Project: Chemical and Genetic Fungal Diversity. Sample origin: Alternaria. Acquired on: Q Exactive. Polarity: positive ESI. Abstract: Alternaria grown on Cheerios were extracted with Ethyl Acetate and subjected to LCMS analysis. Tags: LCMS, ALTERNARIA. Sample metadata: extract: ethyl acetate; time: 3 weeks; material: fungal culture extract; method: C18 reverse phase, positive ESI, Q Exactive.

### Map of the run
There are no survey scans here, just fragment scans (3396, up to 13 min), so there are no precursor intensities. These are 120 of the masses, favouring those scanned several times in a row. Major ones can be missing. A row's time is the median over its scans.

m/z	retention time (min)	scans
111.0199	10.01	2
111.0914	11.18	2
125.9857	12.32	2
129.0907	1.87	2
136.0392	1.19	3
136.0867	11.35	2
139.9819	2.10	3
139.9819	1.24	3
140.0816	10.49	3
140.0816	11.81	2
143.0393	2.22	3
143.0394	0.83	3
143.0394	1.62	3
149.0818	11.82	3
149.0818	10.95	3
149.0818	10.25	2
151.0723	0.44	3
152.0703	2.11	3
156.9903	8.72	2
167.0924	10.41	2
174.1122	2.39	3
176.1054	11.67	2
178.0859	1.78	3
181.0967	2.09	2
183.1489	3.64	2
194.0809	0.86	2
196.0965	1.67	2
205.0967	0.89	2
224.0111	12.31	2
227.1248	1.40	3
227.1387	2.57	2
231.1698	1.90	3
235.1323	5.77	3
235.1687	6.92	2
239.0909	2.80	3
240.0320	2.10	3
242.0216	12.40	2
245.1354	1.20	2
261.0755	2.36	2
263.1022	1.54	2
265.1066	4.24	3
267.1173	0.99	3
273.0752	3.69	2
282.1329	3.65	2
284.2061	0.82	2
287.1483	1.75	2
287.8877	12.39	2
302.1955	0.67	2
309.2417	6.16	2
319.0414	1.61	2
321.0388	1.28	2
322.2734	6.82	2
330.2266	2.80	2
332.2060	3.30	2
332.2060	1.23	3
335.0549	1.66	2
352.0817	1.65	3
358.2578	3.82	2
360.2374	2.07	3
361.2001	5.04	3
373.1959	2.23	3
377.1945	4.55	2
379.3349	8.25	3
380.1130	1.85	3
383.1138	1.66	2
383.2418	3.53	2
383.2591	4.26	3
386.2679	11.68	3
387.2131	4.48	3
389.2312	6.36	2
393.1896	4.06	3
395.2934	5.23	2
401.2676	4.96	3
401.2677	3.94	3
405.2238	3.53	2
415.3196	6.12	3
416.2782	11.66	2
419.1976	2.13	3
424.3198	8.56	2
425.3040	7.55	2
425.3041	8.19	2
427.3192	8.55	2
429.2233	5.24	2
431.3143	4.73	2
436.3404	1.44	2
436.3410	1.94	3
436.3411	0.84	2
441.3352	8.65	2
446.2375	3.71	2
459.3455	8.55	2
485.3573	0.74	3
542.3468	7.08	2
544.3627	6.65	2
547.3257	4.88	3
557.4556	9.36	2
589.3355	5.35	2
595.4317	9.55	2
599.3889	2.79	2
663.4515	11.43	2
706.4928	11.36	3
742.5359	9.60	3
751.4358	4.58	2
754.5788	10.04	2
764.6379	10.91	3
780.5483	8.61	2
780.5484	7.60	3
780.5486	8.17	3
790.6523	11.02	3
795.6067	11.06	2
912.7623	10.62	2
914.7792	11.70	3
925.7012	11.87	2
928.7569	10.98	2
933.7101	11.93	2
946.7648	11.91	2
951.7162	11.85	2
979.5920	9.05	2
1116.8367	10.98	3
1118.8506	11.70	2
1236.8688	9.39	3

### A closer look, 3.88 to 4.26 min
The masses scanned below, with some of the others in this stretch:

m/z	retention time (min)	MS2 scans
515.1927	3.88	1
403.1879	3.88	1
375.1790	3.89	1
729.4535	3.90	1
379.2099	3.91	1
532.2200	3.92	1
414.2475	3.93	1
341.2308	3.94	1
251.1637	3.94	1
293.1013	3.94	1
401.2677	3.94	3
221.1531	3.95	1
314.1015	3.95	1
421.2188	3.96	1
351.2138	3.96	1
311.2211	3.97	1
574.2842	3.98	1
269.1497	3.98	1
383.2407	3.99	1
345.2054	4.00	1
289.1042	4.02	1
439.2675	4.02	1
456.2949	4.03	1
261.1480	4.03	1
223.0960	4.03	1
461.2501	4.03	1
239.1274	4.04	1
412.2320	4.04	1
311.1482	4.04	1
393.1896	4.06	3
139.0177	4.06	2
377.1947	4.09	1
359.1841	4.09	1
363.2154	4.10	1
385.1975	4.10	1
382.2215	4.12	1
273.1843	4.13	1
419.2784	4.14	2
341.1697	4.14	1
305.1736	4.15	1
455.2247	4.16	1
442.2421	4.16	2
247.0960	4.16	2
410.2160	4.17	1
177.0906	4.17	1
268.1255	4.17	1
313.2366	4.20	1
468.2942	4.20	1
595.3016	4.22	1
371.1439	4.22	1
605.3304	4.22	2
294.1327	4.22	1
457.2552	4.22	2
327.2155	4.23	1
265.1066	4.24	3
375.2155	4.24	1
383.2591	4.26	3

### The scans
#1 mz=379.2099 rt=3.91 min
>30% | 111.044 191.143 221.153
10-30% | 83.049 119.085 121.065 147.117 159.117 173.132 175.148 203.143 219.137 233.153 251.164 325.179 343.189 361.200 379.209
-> C21H31O6+; most likely C21H30O6 as [M+H]+. No structure assigned. Confidence 0.82.
Peak assignments: 83.049 C5H7O+ | 111.044 C6H7O2+ | 119.085 C9H11+ | 121.065 C8H9O+ | 147.117 C11H15+ | 159.117 C12H15+ | 173.132 C13H17+ | 175.148 C13H19+ | 191.143 C13H19O+ | 203.143 C14H19O+ | 219.137 C14H19O2+ | 221.153 C14H21O2+ | 233.153 C15H21O2+ | 251.164 C15H23O3+ | 325.179 C21H25O3+ | 343.189 C21H27O4+ | 361.200 C21H29O5+ | 379.209 C21H31O6+ (precursor)

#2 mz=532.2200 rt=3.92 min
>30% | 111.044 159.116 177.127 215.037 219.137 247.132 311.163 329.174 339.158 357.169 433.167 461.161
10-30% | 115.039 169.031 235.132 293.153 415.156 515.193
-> Losses from the precursor: NH3 to 515.193. Fragments with one fitting formula: 159.116 C12H15+, 115.039 C5H7O3+, 111.044 C6H7O2+. No confident formula. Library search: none.

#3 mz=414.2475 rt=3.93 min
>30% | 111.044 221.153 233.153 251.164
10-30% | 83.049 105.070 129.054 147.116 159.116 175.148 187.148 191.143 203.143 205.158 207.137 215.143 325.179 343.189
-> C21H36NO7+; most likely C21H32O7 as [M+NH4]+. No structure assigned. Confidence 0.99.
Peak assignments: 83.049 C5H7O+ | 105.070 C8H9+ | 111.044 C6H7O2+ | 129.054 C6H9O3+ | 147.116 C11H15+ | 159.116 C12H15+ | 175.148 C13H19+ | 187.148 C14H19+ | 191.143 C13H19O+ | 203.143 C14H19O+ | 205.158 C14H21O+ | 207.137 C13H19O2+ | 215.143 C15H19O+ | 221.153 C14H21O2+ | 233.153 C15H21O2+ | 251.164 C15H23O3+ | 325.179 C21H25O3+ | 343.189 C21H27O4+

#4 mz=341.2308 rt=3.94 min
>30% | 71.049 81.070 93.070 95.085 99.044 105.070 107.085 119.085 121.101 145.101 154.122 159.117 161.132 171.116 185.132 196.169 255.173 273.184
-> Fragments with one fitting formula: 171.116 C13H15+, 161.132 C12H17+, 159.117 C12H15+, 154.122 C9H16NO+, 145.101 C11H13+, 119.085 C9H11+, 107.085 C8H11+, 105.070 C8H9+, 99.044 C5H7O2+, 95.085 C7H11+, 93.070 C7H9+, 81.070 C6H9+, 71.049 C4H7O+. No confident formula. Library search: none.

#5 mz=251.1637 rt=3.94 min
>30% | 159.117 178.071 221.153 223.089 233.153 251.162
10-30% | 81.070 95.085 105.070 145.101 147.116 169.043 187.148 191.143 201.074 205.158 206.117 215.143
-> Composition C15H23O3+; not identified further. Confidence 1.00.
Peak assignments: 81.070 C6H9+ | 95.085 C7H11+ | 105.070 C8H9+ | 145.101 C11H13+ | 147.116 C11H15+ | 159.117 C12H15+ | 187.148 C14H19+ | 191.143 C13H19O+ | 205.158 C14H21O+ | 215.143 C15H19O+ | 221.153 C14H21O2+ | 233.153 C15H21O2+ | 251.162 C15H23O3+ (precursor)

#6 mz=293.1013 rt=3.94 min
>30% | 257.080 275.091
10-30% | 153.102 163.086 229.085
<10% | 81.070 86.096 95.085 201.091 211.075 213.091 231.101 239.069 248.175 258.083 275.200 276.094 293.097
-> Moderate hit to Altenuene, OC1CC2(C)OC(=O)c3c(O)cc(OC)cc3C2=CC1O; C15H16O6 as [M+H]+. The formula is firmer than the structure. (Benzopyrans).
Peak assignments: 201.091 C13H13O2+ | 211.075 C14H11O2+ | 213.091 C14H13O2+ | 229.085 C14H13O3+ | 231.101 C14H15O3+ | 239.069 C15H11O3+ | 257.080 C15H13O4+ | 275.091 C15H15O5+

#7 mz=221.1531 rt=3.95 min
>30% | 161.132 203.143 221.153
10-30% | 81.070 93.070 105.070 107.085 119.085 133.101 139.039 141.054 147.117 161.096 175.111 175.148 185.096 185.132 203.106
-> Composition C14H21O2+; not identified further. Confidence 1.00.
Peak assignments: 81.070 C6H9+ | 93.070 C7H9+ | 105.070 C8H9+ | 107.085 C8H11+ | 119.085 C9H11+ | 147.117 C11H15+ | 161.096 C11H13O+ | 161.132 C12H17+ | 175.111 C12H15O+ | 175.148 C13H19+ | 185.132 C14H17+ | 203.143 C14H19O+ | 221.153 C14H21O2+ (precursor)

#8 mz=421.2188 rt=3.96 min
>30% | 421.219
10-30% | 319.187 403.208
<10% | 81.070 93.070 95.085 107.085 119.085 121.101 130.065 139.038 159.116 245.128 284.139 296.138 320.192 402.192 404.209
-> C21H34NaO7+; most likely C21H34O7 as [M+Na]+. No structure assigned. Confidence 0.71.
Peak assignments: 81.070 C6H9+ | 93.070 C7H9+ | 95.085 C7H11+ | 107.085 C8H11+ | 119.085 C9H11+ | 139.038 C7H7O3+ | 284.139 C18H20O3+• | 319.187 C17H28NaO4+ | 403.208 C21H32NaO6+ | 421.219 C21H34NaO7+ (precursor)

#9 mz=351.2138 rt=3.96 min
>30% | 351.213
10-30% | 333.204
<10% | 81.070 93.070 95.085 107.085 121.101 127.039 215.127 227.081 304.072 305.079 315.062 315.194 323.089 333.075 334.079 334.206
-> Tentative composition C18H32NaO5+. Confidence 0.57.
Peak assignments: 81.070 C6H9+ | 93.070 C7H9+ | 95.085 C7H11+ | 107.085 C8H11+ | 127.039 C6H7O3+ | 215.127 C11H19O4+ | 333.204 C18H30NaO4+ | 351.213 C18H32NaO5+ (precursor)

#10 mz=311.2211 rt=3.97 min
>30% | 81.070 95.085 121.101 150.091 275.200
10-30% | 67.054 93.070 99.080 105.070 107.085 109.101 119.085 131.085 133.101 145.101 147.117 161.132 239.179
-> Composition C18H31O4+; not identified further. Confidence 1.00.
Peak assignments: 67.054 C5H7+ | 81.070 C6H9+ | 93.070 C7H9+ | 95.085 C7H11+ | 99.080 C6H11O+ | 105.070 C8H9+ | 107.085 C8H11+ | 109.101 C8H13+ | 119.085 C9H11+ | 131.085 C10H11+ | 145.101 C11H13+ | 147.117 C11H15+ | 161.132 C12H17+ | 239.179 C18H23+ | 275.200 C18H27O2+

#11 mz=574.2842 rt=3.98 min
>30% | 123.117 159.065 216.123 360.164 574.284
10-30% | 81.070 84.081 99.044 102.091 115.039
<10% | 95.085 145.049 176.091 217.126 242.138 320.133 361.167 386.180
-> Tentative composition C27H44NO12+. Confidence 0.78.
Peak assignments: 81.070 C6H9+ | 84.081 C5H10N+ | 99.044 C5H7O2+ | 102.091 C5H12NO+ | 115.039 C5H7O3+ | 123.117 C9H15+ | 145.049 C6H9O4+ | 159.065 C7H11O4+ | 176.091 C7H14NO4+ | 216.123 C10H18NO4+ | 242.138 C12H20NO4+ | 320.133 C13H22NO8+ | 360.164 C16H26NO8+ | 574.284 C27H44NO12+ (precursor)

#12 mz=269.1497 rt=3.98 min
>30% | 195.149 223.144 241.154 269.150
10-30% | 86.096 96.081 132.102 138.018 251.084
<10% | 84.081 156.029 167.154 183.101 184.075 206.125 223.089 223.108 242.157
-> C13H21N2O4+; most likely C13H20N2O4 as [M+H]+. No structure assigned. A better scan would help confirm this. Confidence 0.76.
Peak assignments: 84.081 C5H10N+ | 86.096 C5H12N+ | 96.081 C6H10N+ | 132.102 C6H14NO2+ | 138.018 C6H4NO3+ | 156.029 C6H6NO4+ | 167.154 C10H19N2+ | 183.101 C10H15O3+ | 184.075 C12H10NO+ | 195.149 C11H19N2O+ | 223.108 C11H15N2O3+ | 223.144 C12H19N2O2+ | 241.154 C12H21N2O3+ | 269.150 C13H21N2O4+ (precursor)
Candidates for C13H20N2O4 [M+H]+, with the chance of each: Gramipiperazine B, CCC(C)C1NC(=O)C2CCCC(C(=O)O)N2C1=O (0.18) | not listed (0.82)

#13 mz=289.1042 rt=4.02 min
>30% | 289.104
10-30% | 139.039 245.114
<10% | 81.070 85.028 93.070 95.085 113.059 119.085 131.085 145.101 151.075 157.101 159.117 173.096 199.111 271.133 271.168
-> Losses from the precursor: CO2 to 245.114. Fragments with one fitting formula: 159.117 C12H15+, 157.101 C12H13+, 145.101 C11H13+, 139.039 C7H7O3+, 131.085 C10H11+, 119.085 C9H11+, 113.059 C6H9O2+, 95.085 C7H11+, 93.070 C7H9+, 85.028 C4H5O2+, 81.070 C6H9+. No confident formula. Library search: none.

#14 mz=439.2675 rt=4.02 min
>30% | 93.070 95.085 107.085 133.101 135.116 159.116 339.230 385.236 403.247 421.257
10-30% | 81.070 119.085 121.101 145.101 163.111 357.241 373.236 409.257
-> Composition C24H39O7+; not identified further. Confidence 0.98.
Peak assignments: 81.070 C6H9+ | 93.070 C7H9+ | 95.085 C7H11+ | 107.085 C8H11+ | 119.085 C9H11+ | 135.116 C10H15+ | 145.101 C11H13+ | 159.116 C12H15+ | 163.111 C11H15O+ | 339.230 C23H31O2+ | 357.241 C23H33O3+ | 373.236 C23H33O4+ | 385.236 C24H33O4+ | 403.247 C24H35O5+ | 409.257 C23H37O6+ | 421.257 C24H37O6+

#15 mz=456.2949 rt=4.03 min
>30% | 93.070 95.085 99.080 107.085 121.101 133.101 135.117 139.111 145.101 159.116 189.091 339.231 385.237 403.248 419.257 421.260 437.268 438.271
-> C24H42NO7+; most likely C24H38O7 as [M+NH4]+. No structure assigned. Confidence 0.95.
Peak assignments: 93.070 C7H9+ | 95.085 C7H11+ | 99.080 C6H11O+ | 107.085 C8H11+ | 135.117 C10H15+ | 139.111 C9H15O+ | 145.101 C11H13+ | 159.116 C12H15+ | 189.091 C12H13O2+ | 339.231 C23H31O2+ | 385.237 C24H33O4+ | 403.248 C24H35O5+

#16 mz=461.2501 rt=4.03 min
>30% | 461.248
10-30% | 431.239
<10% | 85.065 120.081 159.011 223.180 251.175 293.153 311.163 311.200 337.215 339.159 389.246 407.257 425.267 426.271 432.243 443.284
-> Elutes with scan 15, and the two masses fit one molecule, C24H38O7, as [M+NH4]+ there and [M+Na]+ here. The ion is then C24H38NaO7+.

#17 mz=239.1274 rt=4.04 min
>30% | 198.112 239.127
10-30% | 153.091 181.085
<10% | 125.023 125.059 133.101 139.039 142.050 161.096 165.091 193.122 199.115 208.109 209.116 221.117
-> C13H19O4+; most likely C13H18O4 as [M+H]+. No structure assigned. Much of the strong signal is not assigned to this ion.

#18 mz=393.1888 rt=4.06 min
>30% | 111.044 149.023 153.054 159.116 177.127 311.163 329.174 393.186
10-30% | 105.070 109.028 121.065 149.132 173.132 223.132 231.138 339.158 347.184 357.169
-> Losses from the precursor: 2 H2O to 357.169, CH2O2 to 347.184, CH2O2 + H2O to 329.174, C6H10O5 to 231.138. Tentative formulas, best first: C21H29O7+ 0.81. The first would be C21H28O7 as [M+H]+. If C21H29O7+: assigned product ions: 357.169 C21H25O5+, 347.184 C20H27O5+, 339.158 C21H23O4+, 329.174 C20H25O4+, 311.163 C20H23O3+, 231.138 C15H19O2+, 223.132 C13H19O3+, 177.127 C12H17O+, 173.132 C13H17+, 159.116 C12H15+, 153.054 C8H9O3+, 149.132 C11H17+, 149.023 C8H5O3+, 121.065 C8H9O+, 111.044 C6H7O2+, 109.028 C6H5O2+, 105.070 C8H9+. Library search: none.

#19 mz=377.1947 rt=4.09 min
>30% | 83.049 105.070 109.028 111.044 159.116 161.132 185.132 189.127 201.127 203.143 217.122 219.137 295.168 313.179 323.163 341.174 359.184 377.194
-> Composition C21H29O6+; not identified further. Confidence 1.00.
Peak assignments: 83.049 C5H7O+ | 105.070 C8H9+ | 109.028 C6H5O2+ | 111.044 C6H7O2+ | 159.116 C12H15+ | 161.132 C12H17+ | 185.132 C14H17+ | 189.127 C13H17O+ | 201.127 C14H17O+ | 203.143 C14H19O+ | 217.122 C14H17O2+ | 219.137 C14H19O2+ | 295.168 C20H23O2+ | 313.179 C20H25O3+ | 323.163 C21H23O3+ | 341.174 C21H25O4+ | 359.184 C21H27O5+ | 377.194 C21H29O6+ (precursor)

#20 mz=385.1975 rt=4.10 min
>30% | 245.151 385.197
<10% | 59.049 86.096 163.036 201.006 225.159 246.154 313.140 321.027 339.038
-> C21H30NaO5+; most likely C21H30O5 as [M+Na]+. No structure assigned. Confidence 0.81.
Peak assignments: 59.049 C3H7O+ | 163.036 C7H8NaO3+ | 245.151 C14H22NaO2+ | 313.140 C17H22NaO4+ | 385.197 C21H30NaO5+ (precursor)
Candidates for C21H30O5 [M+Na]+, with the chance of each: Talarolutin A, CC1CC(=O)C2=C(O1)OC1(C)CCC3C(C)(C)C(O)CC(=O)C3(C)C1C2 (0.09) | CC1CC(=O)C2=C(O1)OC1(C)CCC3(O)C(C)(C)CCC(=O)C3(C)C1C2 (0.06) | not listed (0.85)

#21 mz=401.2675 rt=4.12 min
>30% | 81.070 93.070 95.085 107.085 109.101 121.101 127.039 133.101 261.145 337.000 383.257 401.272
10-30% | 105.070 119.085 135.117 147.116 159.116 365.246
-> Losses from the precursor: H2O to 383.257, 2 H2O to 365.246. Fragments with one fitting formula: 159.116 C12H15+, 147.116 C11H15+, 135.117 C10H15+, 127.039 C6H7O3+, 119.085 C9H11+, 109.101 C8H13+, 107.085 C8H11+, 105.070 C8H9+, 95.085 C7H11+, 93.070 C7H9+, 81.070 C6H9+. No confident formula. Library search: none.

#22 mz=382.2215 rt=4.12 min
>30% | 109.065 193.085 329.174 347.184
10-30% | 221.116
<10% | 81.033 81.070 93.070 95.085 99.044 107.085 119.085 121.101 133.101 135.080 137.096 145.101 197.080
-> Composition C20H32NO6+; not identified further. Confidence 1.00.
Peak assignments: 81.033 C5H5O+ | 81.070 C6H9+ | 93.070 C7H9+ | 95.085 C7H11+ | 99.044 C5H7O2+ | 107.085 C8H11+ | 109.065 C7H9O+ | 119.085 C9H11+ | 135.080 C9H11O+ | 137.096 C9H13O+ | 145.101 C11H13+ | 193.085 C11H13O3+ | 197.080 C10H13O4+ | 221.116 C13H17O3+ | 329.174 C20H25O4+ | 347.184 C20H27O5+

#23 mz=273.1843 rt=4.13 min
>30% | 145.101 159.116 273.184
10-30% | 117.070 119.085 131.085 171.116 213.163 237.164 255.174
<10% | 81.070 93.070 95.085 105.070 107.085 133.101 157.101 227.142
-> Composition C18H25O2+; not identified further. Confidence 1.00.
Peak assignments: 81.070 C6H9+ | 93.070 C7H9+ | 95.085 C7H11+ | 105.070 C8H9+ | 107.085 C8H11+ | 117.070 C9H9+ | 119.085 C9H11+ | 131.085 C10H11+ | 145.101 C11H13+ | 157.101 C12H13+ | 159.116 C12H15+ | 171.116 C13H15+ | 213.163 C16H21+ | 227.142 C16H19O+ | 237.164 C18H21+ | 255.174 C18H23O+ | 273.184 C18H25O2+ (precursor)

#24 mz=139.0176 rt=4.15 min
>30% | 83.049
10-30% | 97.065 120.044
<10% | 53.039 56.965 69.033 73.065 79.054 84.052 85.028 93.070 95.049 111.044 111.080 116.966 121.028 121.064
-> Probably not a sample metabolite as such: calcium adduct ion, CaC4H7N2O+. A better scan would help confirm this. Confidence 0.77.

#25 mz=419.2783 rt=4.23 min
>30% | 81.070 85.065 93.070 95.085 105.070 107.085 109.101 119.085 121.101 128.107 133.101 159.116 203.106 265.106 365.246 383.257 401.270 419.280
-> Losses from the precursor: 2 H2O to 383.257, 3 H2O to 365.246. Fragments with one fitting formula: 159.116 C12H15+, 128.107 C7H14NO+, 119.085 C9H11+, 109.101 C8H13+, 107.085 C8H11+, 105.070 C8H9+, 95.085 C7H11+, 93.070 C7H9+, 85.065 C5H9O+, 81.070 C6H9+. No confident formula. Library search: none.

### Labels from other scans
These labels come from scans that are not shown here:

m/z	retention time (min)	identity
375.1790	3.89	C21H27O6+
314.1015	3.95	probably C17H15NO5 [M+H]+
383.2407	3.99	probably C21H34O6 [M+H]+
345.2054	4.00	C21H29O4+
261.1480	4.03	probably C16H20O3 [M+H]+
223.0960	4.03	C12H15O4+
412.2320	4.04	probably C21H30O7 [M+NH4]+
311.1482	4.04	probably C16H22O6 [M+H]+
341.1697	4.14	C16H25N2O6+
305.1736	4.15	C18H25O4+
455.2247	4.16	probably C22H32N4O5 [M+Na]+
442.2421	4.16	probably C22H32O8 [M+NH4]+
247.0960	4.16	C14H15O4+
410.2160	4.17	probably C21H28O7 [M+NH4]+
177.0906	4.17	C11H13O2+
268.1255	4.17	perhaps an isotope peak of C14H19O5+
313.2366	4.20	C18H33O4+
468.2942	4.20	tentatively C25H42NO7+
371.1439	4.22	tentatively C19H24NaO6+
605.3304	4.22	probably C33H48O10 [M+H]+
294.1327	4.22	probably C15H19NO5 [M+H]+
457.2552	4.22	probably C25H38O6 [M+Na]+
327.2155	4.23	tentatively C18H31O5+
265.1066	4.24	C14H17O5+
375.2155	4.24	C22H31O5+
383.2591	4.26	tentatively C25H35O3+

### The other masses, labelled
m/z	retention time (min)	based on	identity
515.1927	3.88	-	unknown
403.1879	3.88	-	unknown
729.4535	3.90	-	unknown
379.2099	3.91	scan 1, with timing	probably [M+H-H2O]+ of the molecule that gives 414.2475 (C21H32O7)
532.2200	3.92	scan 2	unknown
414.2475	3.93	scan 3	probably C21H32O7 [M+NH4]+
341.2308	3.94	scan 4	unknown
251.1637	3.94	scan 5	C15H23O3+
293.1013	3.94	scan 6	tentatively Altenuene or an isomer, C15H16O6 [M+H]+
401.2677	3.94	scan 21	unknown
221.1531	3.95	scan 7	C14H21O2+
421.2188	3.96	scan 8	probably C21H34O7 [M+Na]+
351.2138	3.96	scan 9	tentatively C18H32NaO5+
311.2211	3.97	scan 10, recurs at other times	C18H31O4+ (perhaps background, or a peak's tail)
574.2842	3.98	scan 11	tentatively C27H44NO12+
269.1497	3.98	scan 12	probably C13H20N2O4 [M+H]+
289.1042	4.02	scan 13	unknown
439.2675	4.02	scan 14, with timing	probably [M+H]+ of the molecule that gives 456.2949 (C24H38O7)
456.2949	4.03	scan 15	probably C24H38O7 [M+NH4]+
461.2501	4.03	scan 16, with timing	probably [M+Na]+ of the molecule that gives 456.2949 (C24H38O7)
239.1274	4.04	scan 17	probably C13H18O4 [M+H]+ (the spectrum may be mixed)
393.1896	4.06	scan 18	unknown
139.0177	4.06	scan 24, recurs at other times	probably a calcium adduct ion (perhaps background, or a peak's tail)
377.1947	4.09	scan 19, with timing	probably [M+H-H2O]+ of the molecule that gives 412.2320 (C21H30O7)
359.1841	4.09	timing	probably [M+H-2H2O]+ of the molecule that gives 412.2320 (C21H30O7)
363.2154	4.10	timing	probably [M+H]+ of the molecule that gives 385.1975 (C21H30O5)
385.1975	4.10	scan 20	probably C21H30O5 [M+Na]+
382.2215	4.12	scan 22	C20H32NO6+
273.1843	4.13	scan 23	C18H25O2+
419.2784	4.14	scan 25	unknown
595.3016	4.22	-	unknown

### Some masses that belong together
- At 3.93 min, 2 masses probably come from one molecule, C21H32O7: 414.2475 [M+NH4]+ and 379.2099 [M+H-H2O]+.
- At 4.03 min, 3 masses probably come from one molecule, C24H38O7: 456.2949 [M+NH4]+, 439.2675 [M+H]+ and 461.2501 [M+Na]+.
- At 4.04 min, 3 masses probably come from one molecule, C21H30O7: 412.2320 [M+NH4]+, 377.1947 [M+H-H2O]+ and 359.1841 [M+H-2H2O]+.
- At 4.10 min, 2 masses probably come from one molecule, C21H30O5: 385.1975 [M+Na]+ and 363.2154 [M+H]+.